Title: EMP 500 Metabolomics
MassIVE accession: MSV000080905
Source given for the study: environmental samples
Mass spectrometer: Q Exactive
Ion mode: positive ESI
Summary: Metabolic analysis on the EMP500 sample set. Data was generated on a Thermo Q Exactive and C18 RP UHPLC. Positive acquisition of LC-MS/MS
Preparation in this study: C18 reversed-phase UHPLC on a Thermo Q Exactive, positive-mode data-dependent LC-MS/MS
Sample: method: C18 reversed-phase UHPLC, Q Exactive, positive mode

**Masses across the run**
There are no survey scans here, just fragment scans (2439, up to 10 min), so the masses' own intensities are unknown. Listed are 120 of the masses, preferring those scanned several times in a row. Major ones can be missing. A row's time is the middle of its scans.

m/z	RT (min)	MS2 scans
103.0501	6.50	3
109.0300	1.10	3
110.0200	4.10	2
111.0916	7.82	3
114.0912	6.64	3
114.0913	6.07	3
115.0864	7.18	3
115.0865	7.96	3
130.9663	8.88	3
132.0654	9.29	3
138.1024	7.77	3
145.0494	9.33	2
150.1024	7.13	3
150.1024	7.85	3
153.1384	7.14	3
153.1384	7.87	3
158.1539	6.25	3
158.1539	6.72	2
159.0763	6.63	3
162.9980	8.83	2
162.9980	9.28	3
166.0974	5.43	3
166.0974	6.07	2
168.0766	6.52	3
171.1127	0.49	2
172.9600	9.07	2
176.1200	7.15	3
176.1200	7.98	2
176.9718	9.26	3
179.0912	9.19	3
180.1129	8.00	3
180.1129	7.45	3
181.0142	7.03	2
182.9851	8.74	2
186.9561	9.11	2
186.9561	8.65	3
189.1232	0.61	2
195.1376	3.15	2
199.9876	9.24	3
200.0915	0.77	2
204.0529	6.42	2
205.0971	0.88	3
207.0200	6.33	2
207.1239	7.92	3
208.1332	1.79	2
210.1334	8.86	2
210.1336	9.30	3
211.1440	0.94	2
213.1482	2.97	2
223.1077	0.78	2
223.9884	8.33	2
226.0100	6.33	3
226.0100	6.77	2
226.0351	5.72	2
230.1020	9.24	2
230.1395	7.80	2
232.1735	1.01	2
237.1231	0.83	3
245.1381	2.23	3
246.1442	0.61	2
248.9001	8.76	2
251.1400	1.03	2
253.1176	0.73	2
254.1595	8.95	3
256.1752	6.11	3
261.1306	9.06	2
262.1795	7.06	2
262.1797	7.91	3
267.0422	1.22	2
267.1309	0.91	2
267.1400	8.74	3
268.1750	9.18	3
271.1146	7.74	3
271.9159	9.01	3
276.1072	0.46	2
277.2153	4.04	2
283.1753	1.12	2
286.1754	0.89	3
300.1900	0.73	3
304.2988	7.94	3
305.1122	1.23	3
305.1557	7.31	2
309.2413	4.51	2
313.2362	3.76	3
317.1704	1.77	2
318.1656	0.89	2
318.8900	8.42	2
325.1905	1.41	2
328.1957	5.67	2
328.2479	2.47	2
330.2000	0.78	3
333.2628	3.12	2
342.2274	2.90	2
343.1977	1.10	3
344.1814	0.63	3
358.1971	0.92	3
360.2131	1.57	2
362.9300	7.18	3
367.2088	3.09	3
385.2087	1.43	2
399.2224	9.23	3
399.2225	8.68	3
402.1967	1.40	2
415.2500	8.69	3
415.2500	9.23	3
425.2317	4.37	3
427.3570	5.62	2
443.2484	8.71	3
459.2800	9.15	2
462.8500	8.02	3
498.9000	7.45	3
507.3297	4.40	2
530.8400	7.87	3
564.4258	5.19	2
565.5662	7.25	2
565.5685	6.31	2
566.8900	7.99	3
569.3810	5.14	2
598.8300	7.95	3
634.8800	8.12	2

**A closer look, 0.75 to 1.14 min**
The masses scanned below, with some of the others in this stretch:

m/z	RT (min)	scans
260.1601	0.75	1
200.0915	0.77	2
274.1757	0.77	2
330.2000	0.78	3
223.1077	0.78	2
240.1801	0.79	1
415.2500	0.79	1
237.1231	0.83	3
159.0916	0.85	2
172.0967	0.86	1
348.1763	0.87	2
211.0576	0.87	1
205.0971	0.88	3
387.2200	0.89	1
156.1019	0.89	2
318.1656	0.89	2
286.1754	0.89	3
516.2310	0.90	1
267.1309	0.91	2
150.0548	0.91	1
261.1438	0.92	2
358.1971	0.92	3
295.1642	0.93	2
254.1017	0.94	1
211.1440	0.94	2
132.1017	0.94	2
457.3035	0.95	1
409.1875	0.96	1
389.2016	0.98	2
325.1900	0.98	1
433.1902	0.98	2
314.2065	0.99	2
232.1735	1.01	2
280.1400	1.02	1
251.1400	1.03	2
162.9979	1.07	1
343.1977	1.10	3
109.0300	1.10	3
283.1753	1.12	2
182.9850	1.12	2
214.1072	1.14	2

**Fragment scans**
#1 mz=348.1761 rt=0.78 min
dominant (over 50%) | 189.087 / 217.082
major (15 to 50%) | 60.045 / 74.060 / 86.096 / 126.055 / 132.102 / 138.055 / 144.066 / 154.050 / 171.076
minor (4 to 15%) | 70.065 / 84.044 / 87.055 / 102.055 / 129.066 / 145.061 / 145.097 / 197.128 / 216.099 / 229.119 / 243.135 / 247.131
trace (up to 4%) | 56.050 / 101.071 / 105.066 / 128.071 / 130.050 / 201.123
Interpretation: Ion C14H26N3O7+, likely [M+H]+ of C14H25N3O7; structure open.
Assigned peaks: 243.135 C11H19N2O4+ loss of C3H7NO3; 229.119 C10H17N2O4+ loss of C4H9NO3; 217.082 C8H13N2O5+ loss of C6H13NO2; 197.128 C10H17N2O2+ loss of C4H9NO5; 189.087 C7H13N2O4+ loss of C7H13NO3; 171.076 C7H11N2O3+ loss of C7H15NO4; 154.050 C7H8NO3+ loss of C7H18N2O4; 145.097 C6H13N2O2+; 145.061 C5H9N2O3+; 144.066 C6H10NO3+; 138.055 C7H8NO2+; 132.102 C6H14NO2+; 129.066 C5H9N2O2+; 126.055 C6H8NO2+; 102.055 C4H8NO2+; 87.055 C3H7N2O+; 86.096 C5H12N+; 84.044 C4H6NO+; 74.060 C3H8NO+; 70.065 C4H8N+; 60.045 C2H6NO+

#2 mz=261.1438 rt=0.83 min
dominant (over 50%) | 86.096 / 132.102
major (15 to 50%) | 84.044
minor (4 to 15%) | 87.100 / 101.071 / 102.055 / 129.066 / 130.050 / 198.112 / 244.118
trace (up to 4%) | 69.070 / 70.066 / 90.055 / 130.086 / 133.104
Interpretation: Level 3: C11H20N2O5 | [M+H]+ | gamma-Glutamylleucine or isomer | CC(C)CC(NC(=O)CCC(N)C(=O)O)C(=O)O. Class: Organic acids and derivatives / Carboxylic acids and derivatives.
Assigned peaks: 244.118 C11H18NO5+ loss of NH3; 198.112 C10H16NO3+ loss of CH5NO2; 132.102 C6H14NO2+ loss of C5H7NO3; 130.050 C5H8NO3+ loss of C6H13NO2; 102.055 C4H8NO2+ loss of C7H13NO3; 86.096 C5H12N+ loss of C6H9NO5; 84.044 C4H6NO+ loss of C7H15NO4

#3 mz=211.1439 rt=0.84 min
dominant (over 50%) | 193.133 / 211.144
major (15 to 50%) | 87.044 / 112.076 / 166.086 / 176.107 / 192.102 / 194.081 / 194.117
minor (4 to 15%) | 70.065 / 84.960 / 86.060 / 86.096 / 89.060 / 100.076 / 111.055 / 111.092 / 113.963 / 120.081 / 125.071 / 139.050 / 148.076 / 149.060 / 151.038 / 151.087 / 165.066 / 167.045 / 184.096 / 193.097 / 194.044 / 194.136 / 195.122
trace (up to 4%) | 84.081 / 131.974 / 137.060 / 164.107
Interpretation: The ion is C11H19N2O2+.
Assigned peaks: 211.144 precursor; 194.117 C11H16NO2+ loss of NH3; 193.133 C11H17N2O+ loss of H2O; 176.107 C11H14NO+ loss of H2O + NH3; 166.086 C9H12NO2+ loss of C2H7N; 164.107 C10H14NO+ loss of CH5NO; 151.087 C8H11N2O+ loss of C3H8O; 148.076 C9H10NO+; 139.050 C6H7N2O2+ loss of C5H12; 137.060 C8H9O2+ loss of C3H10N2; 125.071 C6H9N2O+ loss of C5H10O; 120.081 C8H10N+ loss of C3H9NO2; 112.076 C6H10NO+ loss of C5H9NO; 111.092 C6H11N2+ loss of C5H8O2; 111.055 C5H7N2O+ loss of C6H12O; 100.076 C5H10NO+ loss of C6H9NO; 87.044 C4H7O2+ loss of C7H12N2; 86.096 C5H12N+ loss of C6H7NO2; 86.060 C4H8NO+ loss of C7H11NO; 84.081 C5H10N+ loss of C6H9NO2; 70.065 C4H8N+ loss of C7H11NO2

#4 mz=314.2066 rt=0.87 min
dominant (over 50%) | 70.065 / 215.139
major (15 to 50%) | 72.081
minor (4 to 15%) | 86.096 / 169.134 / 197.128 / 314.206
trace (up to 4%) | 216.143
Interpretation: Ion C15H28N3O4+, likely [M+H]+ of C15H27N3O4; structure open. Likely class: Carboxylic acids and derivatives.
Assigned peaks: 314.206 precursor; 215.139 C10H19N2O3+ loss of C5H9NO; 197.128 C10H17N2O2+ loss of C5H11NO2; 169.134 C9H17N2O+ loss of C6H11NO3; 86.096 C5H12N+; 72.081 C4H10N+; 70.065 C4H8N+
Structure candidates for C15H27N3O4 [M+H]+, most likely first: 22% Val-Pro-Val, CC(C)C(N)C(=O)N1CCCC1C(=O)NC(C(=O)O)C(C)C; 8% Pro-Val-Val, CC(C)C(NC(=O)C(NC(=O)C1CCCN1)C(C)C)C(=O)O; 6% Val-Val-Pro, CC(C)C(N)C(=O)NC(C(=O)N1CCCC1C(=O)O)C(C)C; 64% none of these

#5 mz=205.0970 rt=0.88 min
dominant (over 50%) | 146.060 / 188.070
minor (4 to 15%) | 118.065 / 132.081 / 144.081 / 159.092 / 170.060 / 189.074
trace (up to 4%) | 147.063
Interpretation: Neutral formula C11H12N2O2 ([M+H]+); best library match Tryptophan, SMILES O=C(O)C(N)Cc1c[nH]c2ccccc12. The isomer O=C(O)CNCc1c[nH]c2ccccc12 fits about as well. (Indoles and derivatives).
Assigned peaks: 188.070 C11H10NO2+ loss of NH3; 170.060 C11H8NO+ loss of H2O + NH3; 159.092 C10H11N2+ loss of CH2O2; 146.060 C9H8NO+ loss of C2H5NO; 144.081 C10H10N+ loss of CH3NO2; 132.081 C9H10N+ loss of C2H3NO2; 118.065 C8H8N+ loss of C3H5NO2

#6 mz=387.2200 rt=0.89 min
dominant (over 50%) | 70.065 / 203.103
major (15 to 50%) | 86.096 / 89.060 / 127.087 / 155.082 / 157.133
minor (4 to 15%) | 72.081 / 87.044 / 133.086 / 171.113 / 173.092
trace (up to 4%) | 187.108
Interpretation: Ion C17H31N4O6+, likely [M+H]+ of C17H30N4O6; structure open. Likely class: Polypeptides.
Assigned peaks: 203.103 C8H15N2O4+ loss of C9H16N2O2; 173.092 C7H13N2O3+; 171.113 C8H15N2O2+; 157.133 C8H17N2O+; 155.082 C7H11N2O2+; 133.086 C6H13O3+; 127.087 C6H11N2O+; 89.060 C4H9O2+; 87.044 C4H7O2+; 86.096 C5H12N+; 72.081 C4H10N+; 70.065 C4H8N+

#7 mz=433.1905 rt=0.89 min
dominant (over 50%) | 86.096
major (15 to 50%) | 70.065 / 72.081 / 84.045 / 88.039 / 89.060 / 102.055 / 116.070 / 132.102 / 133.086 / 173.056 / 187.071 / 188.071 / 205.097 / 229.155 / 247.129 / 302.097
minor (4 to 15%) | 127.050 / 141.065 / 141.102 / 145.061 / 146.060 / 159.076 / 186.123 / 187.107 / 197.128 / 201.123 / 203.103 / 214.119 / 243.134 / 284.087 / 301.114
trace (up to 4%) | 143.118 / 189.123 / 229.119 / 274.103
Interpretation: Ion C17H29N4O9+, likely [M+H]+ of C17H28N4O9; structure open. Likely class: Polypeptides.
Assigned peaks: 302.097 C11H16N3O7+ loss of C6H13NO2; 301.114 C11H17N4O6+ loss of C6H12O3; 284.087 C11H14N3O6+ loss of C6H15NO3; 247.129 C10H19N2O5+ loss of C7H10N2O4; 243.134 C11H19N2O4+ loss of C6H10N2O5; 229.155 C11H21N2O3+; 214.119 C9H16N3O3+; 205.097 C11H13N2O2+; 203.103 C8H15N2O4+; 201.123 C9H17N2O3+; 197.128 C10H17N2O2+; 188.071 C11H10NO2+; 187.107 C8H15N2O3+; 187.071 C7H11N2O4+; 186.123 C8H16N3O2+; 173.056 C6H9N2O4+; 159.076 C6H11N2O3+; 146.060 C9H8NO+; 145.061 C5H9N2O3+; 141.102 C7H13N2O+; 141.065 C6H9N2O2+; 133.086 C6H13O3+; 132.102 C6H14NO2+; 127.050 C5H7N2O2+; 116.070 C5H10NO2+; 102.055 C4H8NO2+; 89.060 C4H9O2+; 88.039 C3H6NO2+; 86.096 C5H12N+; 84.045 C4H6NO+; 72.081 C4H10N+; 70.065 C4H8N+

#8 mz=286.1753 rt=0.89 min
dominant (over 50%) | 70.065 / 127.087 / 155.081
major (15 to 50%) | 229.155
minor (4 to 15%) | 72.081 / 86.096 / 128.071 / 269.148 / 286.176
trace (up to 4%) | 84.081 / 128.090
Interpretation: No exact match. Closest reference: diprotin A, CCC(C)C(N)C(=O)N1CCCC1C(=O)NC(C(=O)O)C(C)CC ([M+H]+ 342.2387), shifted by -56.0626 (-C4H8). 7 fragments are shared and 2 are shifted. So [M+H]+ of C13H23N3O4. The formula is firmer than the structure.
Assigned peaks: 286.176 precursor; 229.155 C11H21N2O3+ loss of C2H3NO; 155.081 C7H11N2O2+ loss of C6H13NO2; 127.087 C6H11N2O+ loss of C7H13NO3; 86.096 C5H12N+; 84.081 C5H10N+; 72.081 C4H10N+; 70.065 C4H8N+

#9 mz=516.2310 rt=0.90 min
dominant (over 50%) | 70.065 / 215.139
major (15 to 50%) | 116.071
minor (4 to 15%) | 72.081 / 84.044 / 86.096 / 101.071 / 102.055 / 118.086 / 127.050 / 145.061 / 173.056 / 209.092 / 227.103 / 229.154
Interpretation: Fragments with one fitting formula: 127.050 C5H7N2O2+, 118.086 C5H12NO2+, 116.071 C5H10NO2+, 102.055 C4H8NO2+, 101.071 C4H9N2O+, 86.096 C5H12N+, 84.044 C4H6NO+, 72.081 C4H10N+, 70.065 C4H8N+. Possible markers: 70.065 (proline immonium).

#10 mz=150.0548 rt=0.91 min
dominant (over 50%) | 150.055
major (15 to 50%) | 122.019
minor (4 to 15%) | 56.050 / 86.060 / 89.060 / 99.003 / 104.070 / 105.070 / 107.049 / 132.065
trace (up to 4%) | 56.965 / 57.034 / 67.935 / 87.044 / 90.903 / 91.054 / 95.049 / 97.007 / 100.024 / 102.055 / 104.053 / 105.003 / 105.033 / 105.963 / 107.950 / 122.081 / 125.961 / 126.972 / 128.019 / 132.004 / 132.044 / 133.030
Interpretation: Best ion formula, uncertain: C8H8NO2+.

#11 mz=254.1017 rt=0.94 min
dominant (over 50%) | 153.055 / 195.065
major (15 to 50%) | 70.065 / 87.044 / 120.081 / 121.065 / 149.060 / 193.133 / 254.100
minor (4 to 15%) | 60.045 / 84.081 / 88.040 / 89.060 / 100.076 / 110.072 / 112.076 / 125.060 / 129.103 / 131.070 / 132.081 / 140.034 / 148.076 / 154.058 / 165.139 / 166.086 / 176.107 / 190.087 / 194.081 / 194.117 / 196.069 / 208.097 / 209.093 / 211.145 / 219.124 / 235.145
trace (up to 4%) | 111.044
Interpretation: Ion C12H16NO5+, likely [M+H]+ of C12H15NO5; structure open.
Assigned peaks: 254.100 precursor; 208.097 C11H14NO3+ loss of CH2O2; 195.065 C10H11O4+ loss of C2H5NO; 194.081 C10H12NO3+ loss of C2H4O2; 190.087 C11H12NO2+ loss of CH2O2 + H2O; 176.107 C11H14NO+ loss of CH2O4; 166.086 C9H12NO2+ loss of C3H4O3; 153.055 C8H9O3+ loss of C4H7NO2; 149.060 C9H9O2+ loss of C3H7NO3; 148.076 C9H10NO+ loss of C3H6O4; 140.034 C6H6NO3+ loss of C6H10O2; 132.081 C9H10N+ loss of C3H6O5; 131.070 C6H11O3+ loss of C6H5NO2; 125.060 C7H9O2+ loss of C5H7NO3; 121.065 C8H9O+ loss of C4H7NO4; 120.081 C8H10N+ loss of C4H6O5; 112.076 C6H10NO+ loss of C6H6O4; 100.076 C5H10NO+ loss of C7H6O4; 89.060 C4H9O2+ loss of C8H7NO3; 88.040 C3H6NO2+ loss of C9H10O3; 87.044 C4H7O2+ loss of C8H9NO3; 84.081 C5H10N+ loss of C7H6O5; 70.065 C4H8N+ loss of C8H8O5; 60.045 C2H6NO+ loss of C10H10O4
Structure candidates for C12H15NO5 [M+H]+, most likely first: 16% N-Acetylvanilalanine, COc1cc(CC(NC(C)=O)C(=O)O)ccc1O; 84% none of these

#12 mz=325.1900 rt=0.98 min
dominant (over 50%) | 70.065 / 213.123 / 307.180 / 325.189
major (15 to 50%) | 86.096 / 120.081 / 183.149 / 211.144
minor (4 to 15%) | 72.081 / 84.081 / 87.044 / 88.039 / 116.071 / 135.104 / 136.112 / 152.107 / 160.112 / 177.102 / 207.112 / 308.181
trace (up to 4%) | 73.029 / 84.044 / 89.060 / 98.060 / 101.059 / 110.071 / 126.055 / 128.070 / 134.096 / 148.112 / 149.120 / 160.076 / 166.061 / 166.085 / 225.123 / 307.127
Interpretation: The ion is C20H25N2O2+.
Assigned peaks: 325.189 precursor; 307.180 C20H23N2O+ loss of H2O; 211.144 C11H19N2O2+ loss of C9H6; 207.112 C11H15N2O2+ loss of C9H10; 183.149 C10H19N2O+ loss of C10H6O; 177.102 C10H13N2O+ loss of C10H12O; 160.112 C11H14N+ loss of C9H11NO2; 152.107 C9H14NO+ loss of C11H11NO; 148.112 C10H14N+ loss of C10H11NO2; 136.112 C9H14N+ loss of C11H11NO2; 135.104 C9H13N+•; 134.096 C9H12N+ loss of C11H13NO2; 128.070 C6H10NO2+ loss of C14H15N; 126.055 C6H8NO2+ loss of C14H17N; 120.081 C8H10N+; 116.071 C5H10NO2+; 88.039 C3H6NO2+; 87.044 C4H7O2+; 86.096 C5H12N+; 84.081 C5H10N+; 73.029 C3H5O2+; 72.081 C4H10N+; 70.065 C4H8N+

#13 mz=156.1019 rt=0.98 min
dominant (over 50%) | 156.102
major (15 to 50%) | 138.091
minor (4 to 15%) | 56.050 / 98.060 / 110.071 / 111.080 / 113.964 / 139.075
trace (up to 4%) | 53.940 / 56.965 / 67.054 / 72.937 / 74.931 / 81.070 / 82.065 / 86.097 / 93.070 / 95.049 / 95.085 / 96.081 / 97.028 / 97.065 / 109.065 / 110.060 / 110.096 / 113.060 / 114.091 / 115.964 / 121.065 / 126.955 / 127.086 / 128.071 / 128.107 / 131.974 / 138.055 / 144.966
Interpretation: The ion is C8H14NO2+.
Assigned peaks: 156.102 precursor; 139.075 C8H11O2+ loss of NH3; 138.091 C8H12NO+ loss of H2O; 128.107 C7H14NO+ loss of CO; 128.071 C6H10NO2+ loss of C2H4; 121.065 C8H9O+ loss of H2O + NH3; 114.091 C6H12NO+ loss of C2H2O; 113.060 C6H9O2+ loss of C2H5N; 111.080 C7H11O+ loss of CH3NO; 110.096 C7H12N+ loss of CH2O2; 110.060 C6H8NO+ loss of C2H6O; 109.065 C7H9O+ loss of CH5NO; 98.060 C5H8NO+ loss of C3H6O; 97.065 C6H9O+ loss of C2H5NO; 97.028 C5H5O2+ loss of C3H9N; 96.081 C6H10N+ loss of C2H4O2; 95.085 C7H11+ loss of CH3NO2; 95.049 C6H7O+ loss of C2H7NO; 93.070 C7H9+ loss of CH5NO2; 86.097 C5H12N+ loss of C3H2O2; 82.065 C5H8N+ loss of C3H6O2; 81.070 C6H9+ loss of C2H5NO2; 67.054 C5H7+ loss of C3H7NO2; 56.050 C3H6N+ loss of C5H8O2

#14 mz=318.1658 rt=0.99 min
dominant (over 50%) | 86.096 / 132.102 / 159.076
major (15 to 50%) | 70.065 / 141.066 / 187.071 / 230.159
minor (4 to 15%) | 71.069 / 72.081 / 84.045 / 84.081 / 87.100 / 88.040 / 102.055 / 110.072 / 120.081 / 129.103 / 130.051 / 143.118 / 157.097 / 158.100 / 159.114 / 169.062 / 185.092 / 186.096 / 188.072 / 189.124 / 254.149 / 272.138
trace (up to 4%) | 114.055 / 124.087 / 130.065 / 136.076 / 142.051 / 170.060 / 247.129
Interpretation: Ion C13H24N3O6+, likely [M+H]+ of C13H23N3O6; structure open. Likely class: Carboxylic acids and derivatives.
Assigned peaks: 254.149 C12H20N3O3+ loss of CH2O2 + H2O; 189.124 C8H17N2O3+ loss of C5H7NO3; 187.071 C7H11N2O4+ loss of C6H13NO2; 185.092 C8H13N2O3+ loss of C5H11NO3; 159.114 C7H15N2O2+ loss of C6H9NO4; 159.076 C6H11N2O3+ loss of C7H13NO3; 157.097 C7H13N2O2+ loss of C6H11NO4; 143.118 C7H15N2O+ loss of C6H9NO5; 141.066 C6H9N2O2+ loss of C7H15NO4; 132.102 C6H14NO2+ loss of C7H10N2O4; 130.051 C5H8NO3+ loss of C8H16N2O3; 129.103 C6H13N2O+ loss of C7H11NO5; 120.081 C8H10N+ loss of C5H14N2O6; 110.072 C5H8N3+; 102.055 C4H8NO2+; 88.040 C3H6NO2+; 86.096 C5H12N+; 84.081 C5H10N+; 84.045 C4H6NO+; 72.081 C4H10N+; 70.065 C4H8N+
Structure candidates for C13H23N3O6 [M+H]+, most likely first: 16% Glu-Gly-Leu, CC(C)CC(NC(=O)CNC(=O)C(N)CCC(=O)O)C(=O)O; 8% Glu-Gly-Ile, CCC(C)C(NC(=O)CNC(=O)C(N)CCC(=O)O)C(=O)O; 76% none of these

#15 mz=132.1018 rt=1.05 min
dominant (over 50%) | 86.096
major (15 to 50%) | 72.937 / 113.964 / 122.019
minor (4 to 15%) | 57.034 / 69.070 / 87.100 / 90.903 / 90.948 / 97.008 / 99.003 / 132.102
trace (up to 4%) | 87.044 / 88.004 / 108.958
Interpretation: Ion C6H14NO2+, likely [M+H]+ of C6H13NO2; structure open. Likely class: Carboxylic acids and derivatives.
Assigned peaks: 132.102 precursor; 86.096 C5H12N+ loss of CH2O2; 69.070 C5H9+ loss of CH5NO2; 57.034 C3H5O+ loss of C3H9NO
Structure candidates for C6H13NO2 [M+H]+, most likely first: 17% Leucine, CC(C)CC(N)C(=O)O; 12% Isoleucine, CCC(C)C(N)C(=O)O; 5% Norleucine, CCCCC(N)C(=O)O; 66% none of these

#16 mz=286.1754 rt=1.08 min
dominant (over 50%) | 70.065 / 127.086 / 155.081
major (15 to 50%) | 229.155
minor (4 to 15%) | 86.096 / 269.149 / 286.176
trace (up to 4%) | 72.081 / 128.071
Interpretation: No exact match. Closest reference: diprotin A, CCC(C)C(N)C(=O)N1CCCC1C(=O)NC(C(=O)O)C(C)CC ([M+H]+ 342.2387), shifted by -56.0626 (-C4H8). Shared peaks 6, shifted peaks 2. Likely C13H23N3O4, observed as [M+H]+. The scaffold is a hypothesis.
Assigned peaks: 286.176 precursor; 229.155 C11H21N2O3+ loss of C2H3NO; 155.081 C7H11N2O2+ loss of C6H13NO2; 127.086 C6H11N2O+ loss of C7H13NO3; 86.096 C5H12N+; 72.081 C4H10N+; 70.065 C4H8N+

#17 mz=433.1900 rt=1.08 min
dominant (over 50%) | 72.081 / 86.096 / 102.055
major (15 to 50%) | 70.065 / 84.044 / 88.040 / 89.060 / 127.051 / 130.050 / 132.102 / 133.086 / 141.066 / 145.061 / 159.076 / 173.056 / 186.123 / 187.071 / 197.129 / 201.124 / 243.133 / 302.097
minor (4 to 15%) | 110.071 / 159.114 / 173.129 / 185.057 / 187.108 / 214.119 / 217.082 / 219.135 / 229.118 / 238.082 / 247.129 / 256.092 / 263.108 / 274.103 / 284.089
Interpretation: Ion C17H29N4O9+, likely [M+H]+ of C17H28N4O9; structure open. Likely class: Polypeptides.
Assigned peaks: 302.097 C11H16N3O7+ loss of C6H13NO2; 274.103 C10H16N3O6+ loss of C7H13NO3; 256.092 C10H14N3O5+ loss of C7H15NO4; 247.129 C10H19N2O5+ loss of C7H10N2O4; 243.133 C11H19N2O4+ loss of C6H10N2O5; 238.082 C10H12N3O4+ loss of C7H17NO5; 229.118 C10H17N2O4+; 219.135 C9H19N2O4+; 217.082 C8H13N2O5+; 214.119 C9H16N3O3+; 201.124 C9H17N2O3+; 197.129 C10H17N2O2+; 187.108 C8H15N2O3+; 187.071 C7H11N2O4+; 186.123 C8H16N3O2+; 173.129 C8H17N2O2+; 173.056 C6H9N2O4+; 159.114 C7H15N2O2+; 159.076 C6H11N2O3+; 145.061 C5H9N2O3+; 141.066 C6H9N2O2+; 133.086 C6H13O3+; 132.102 C6H14NO2+; 130.050 C5H8NO3+; 127.051 C5H7N2O2+; 110.071 C5H8N3+; 102.055 C4H8NO2+; 89.060 C4H9O2+; 88.040 C3H6NO2+; 86.096 C5H12N+; 84.044 C4H6NO+; 72.081 C4H10N+; 70.065 C4H8N+

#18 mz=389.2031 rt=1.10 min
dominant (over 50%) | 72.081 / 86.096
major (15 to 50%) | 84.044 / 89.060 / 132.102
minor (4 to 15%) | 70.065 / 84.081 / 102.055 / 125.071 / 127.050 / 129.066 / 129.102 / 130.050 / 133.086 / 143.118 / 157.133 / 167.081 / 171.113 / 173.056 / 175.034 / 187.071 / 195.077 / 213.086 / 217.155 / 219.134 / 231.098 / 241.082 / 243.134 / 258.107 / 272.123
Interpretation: Ion C16H29N4O7+, likely [M+H]+ of C16H28N4O7; structure open.
Assigned peaks: 272.123 C11H18N3O5+ loss of C5H11NO2; 258.107 C10H16N3O5+ loss of C6H13NO2; 243.134 C11H19N2O4+ loss of C5H10N2O3; 241.082 C10H13N2O5+ loss of C6H16N2O2; 231.098 C9H15N2O5+ loss of C7H14N2O2; 219.134 C9H19N2O4+ loss of C7H10N2O3; 217.155 C10H21N2O3+ loss of C6H8N2O4; 213.086 C9H13N2O4+ loss of C7H16N2O3; 195.077 C9H11N2O3+ loss of C7H18N2O4; 187.071 C7H11N2O4+; 173.056 C6H9N2O4+; 171.113 C8H15N2O2+; 167.081 C8H11N2O2+; 157.133 C8H17N2O+; 143.118 C7H15N2O+; 133.086 C6H13O3+; 132.102 C6H14NO2+; 130.050 C5H8NO3+; 129.102 C6H13N2O+; 129.066 C5H9N2O2+; 127.050 C5H7N2O2+; 125.071 C6H9N2O+; 102.055 C4H8NO2+; 89.060 C4H9O2+; 86.096 C5H12N+; 84.081 C5H10N+; 84.044 C4H6NO+; 72.081 C4H10N+; 70.065 C4H8N+

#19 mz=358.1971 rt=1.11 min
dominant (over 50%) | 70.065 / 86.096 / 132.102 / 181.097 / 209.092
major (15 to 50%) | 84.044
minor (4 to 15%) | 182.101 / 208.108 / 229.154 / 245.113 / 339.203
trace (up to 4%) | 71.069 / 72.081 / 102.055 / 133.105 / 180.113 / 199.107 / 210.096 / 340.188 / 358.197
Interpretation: Ion C16H28N3O6+, likely [M+H]+ of C16H27N3O6; structure open. Likely class: Carboxylic acids and derivatives.
Assigned peaks: 358.197 precursor; 245.113 C10H17N2O5+ loss of C6H11NO; 229.154 C11H21N2O3+ loss of C5H7NO3; 209.092 C10H13N2O3+ loss of C6H15NO3; 208.108 C10H14N3O2+ loss of C6H14O4; 181.097 C9H13N2O2+ loss of C7H15NO4; 132.102 C6H14NO2+; 86.096 C5H12N+; 84.044 C4H6NO+; 70.065 C4H8N+
Structure candidates for C16H27N3O6 [M+H]+, most likely first: 12% Pro-Glu-Ile, CCC(C)C(NC(=O)C(CCC(=O)O)NC(=O)C1CCCN1)C(=O)O; 3% Glu-Ile-Pro, CCC(C)C(NC(=O)C(N)CCC(=O)O)C(=O)N1CCCC1C(=O)O; 85% none of these

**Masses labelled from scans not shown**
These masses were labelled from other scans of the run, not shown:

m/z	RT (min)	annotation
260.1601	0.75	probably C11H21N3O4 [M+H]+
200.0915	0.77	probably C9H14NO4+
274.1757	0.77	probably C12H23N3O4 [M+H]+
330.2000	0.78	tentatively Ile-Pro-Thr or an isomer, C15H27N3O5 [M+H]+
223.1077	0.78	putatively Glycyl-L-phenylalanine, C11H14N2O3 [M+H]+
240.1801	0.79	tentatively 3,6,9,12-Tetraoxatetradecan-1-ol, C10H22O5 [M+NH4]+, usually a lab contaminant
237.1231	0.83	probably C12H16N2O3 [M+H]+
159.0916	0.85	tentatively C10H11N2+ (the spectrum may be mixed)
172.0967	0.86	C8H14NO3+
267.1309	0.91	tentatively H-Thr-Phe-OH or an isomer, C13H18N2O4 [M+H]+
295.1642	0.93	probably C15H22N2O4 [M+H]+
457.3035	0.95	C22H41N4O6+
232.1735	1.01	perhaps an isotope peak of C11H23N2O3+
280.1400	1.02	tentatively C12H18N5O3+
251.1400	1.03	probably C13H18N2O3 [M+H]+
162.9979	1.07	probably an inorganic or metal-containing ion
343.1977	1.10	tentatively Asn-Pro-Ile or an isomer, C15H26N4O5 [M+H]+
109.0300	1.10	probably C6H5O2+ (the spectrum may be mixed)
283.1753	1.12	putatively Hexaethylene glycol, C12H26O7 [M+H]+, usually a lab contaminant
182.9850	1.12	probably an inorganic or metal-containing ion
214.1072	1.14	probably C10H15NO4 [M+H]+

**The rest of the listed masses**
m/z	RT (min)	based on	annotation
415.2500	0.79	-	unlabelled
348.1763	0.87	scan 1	probably C14H25N3O7 [M+H]+
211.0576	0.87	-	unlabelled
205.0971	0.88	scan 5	putatively Tryptophan or an isomer, C11H12N2O2 [M+H]+
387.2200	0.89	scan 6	probably C17H30N4O6 [M+H]+
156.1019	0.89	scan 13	C8H14NO2+
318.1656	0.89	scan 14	probably C13H23N3O6 [M+H]+
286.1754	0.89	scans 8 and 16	probably C13H23N3O4 [M+H]+
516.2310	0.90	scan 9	unlabelled
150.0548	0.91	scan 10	tentatively C8H8NO2+
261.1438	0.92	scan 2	tentatively gamma-Glutamylleucine or an isomer, C11H20N2O5 [M+H]+
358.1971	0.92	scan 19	probably C16H27N3O6 [M+H]+
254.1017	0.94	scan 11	probably C12H15NO5 [M+H]+
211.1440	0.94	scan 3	C11H19N2O2+
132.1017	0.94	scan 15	probably C6H13NO2 [M+H]+
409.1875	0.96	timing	probably [2M+H]+ of the molecule that gives 205.0971 (putatively Tryptophan or an isomer)
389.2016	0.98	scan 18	probably C16H28N4O7 [M+H]+
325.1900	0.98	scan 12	C20H25N2O2+
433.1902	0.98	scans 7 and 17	probably C17H28N4O9 [M+H]+
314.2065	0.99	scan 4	probably C15H27N3O4 [M+H]+

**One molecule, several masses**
- At 0.88 min, 2 masses probably come from one molecule, putatively Tryptophan or an isomer (C11H12N2O2): 205.0971 [M+H]+ and 409.1875 [2M+H]+.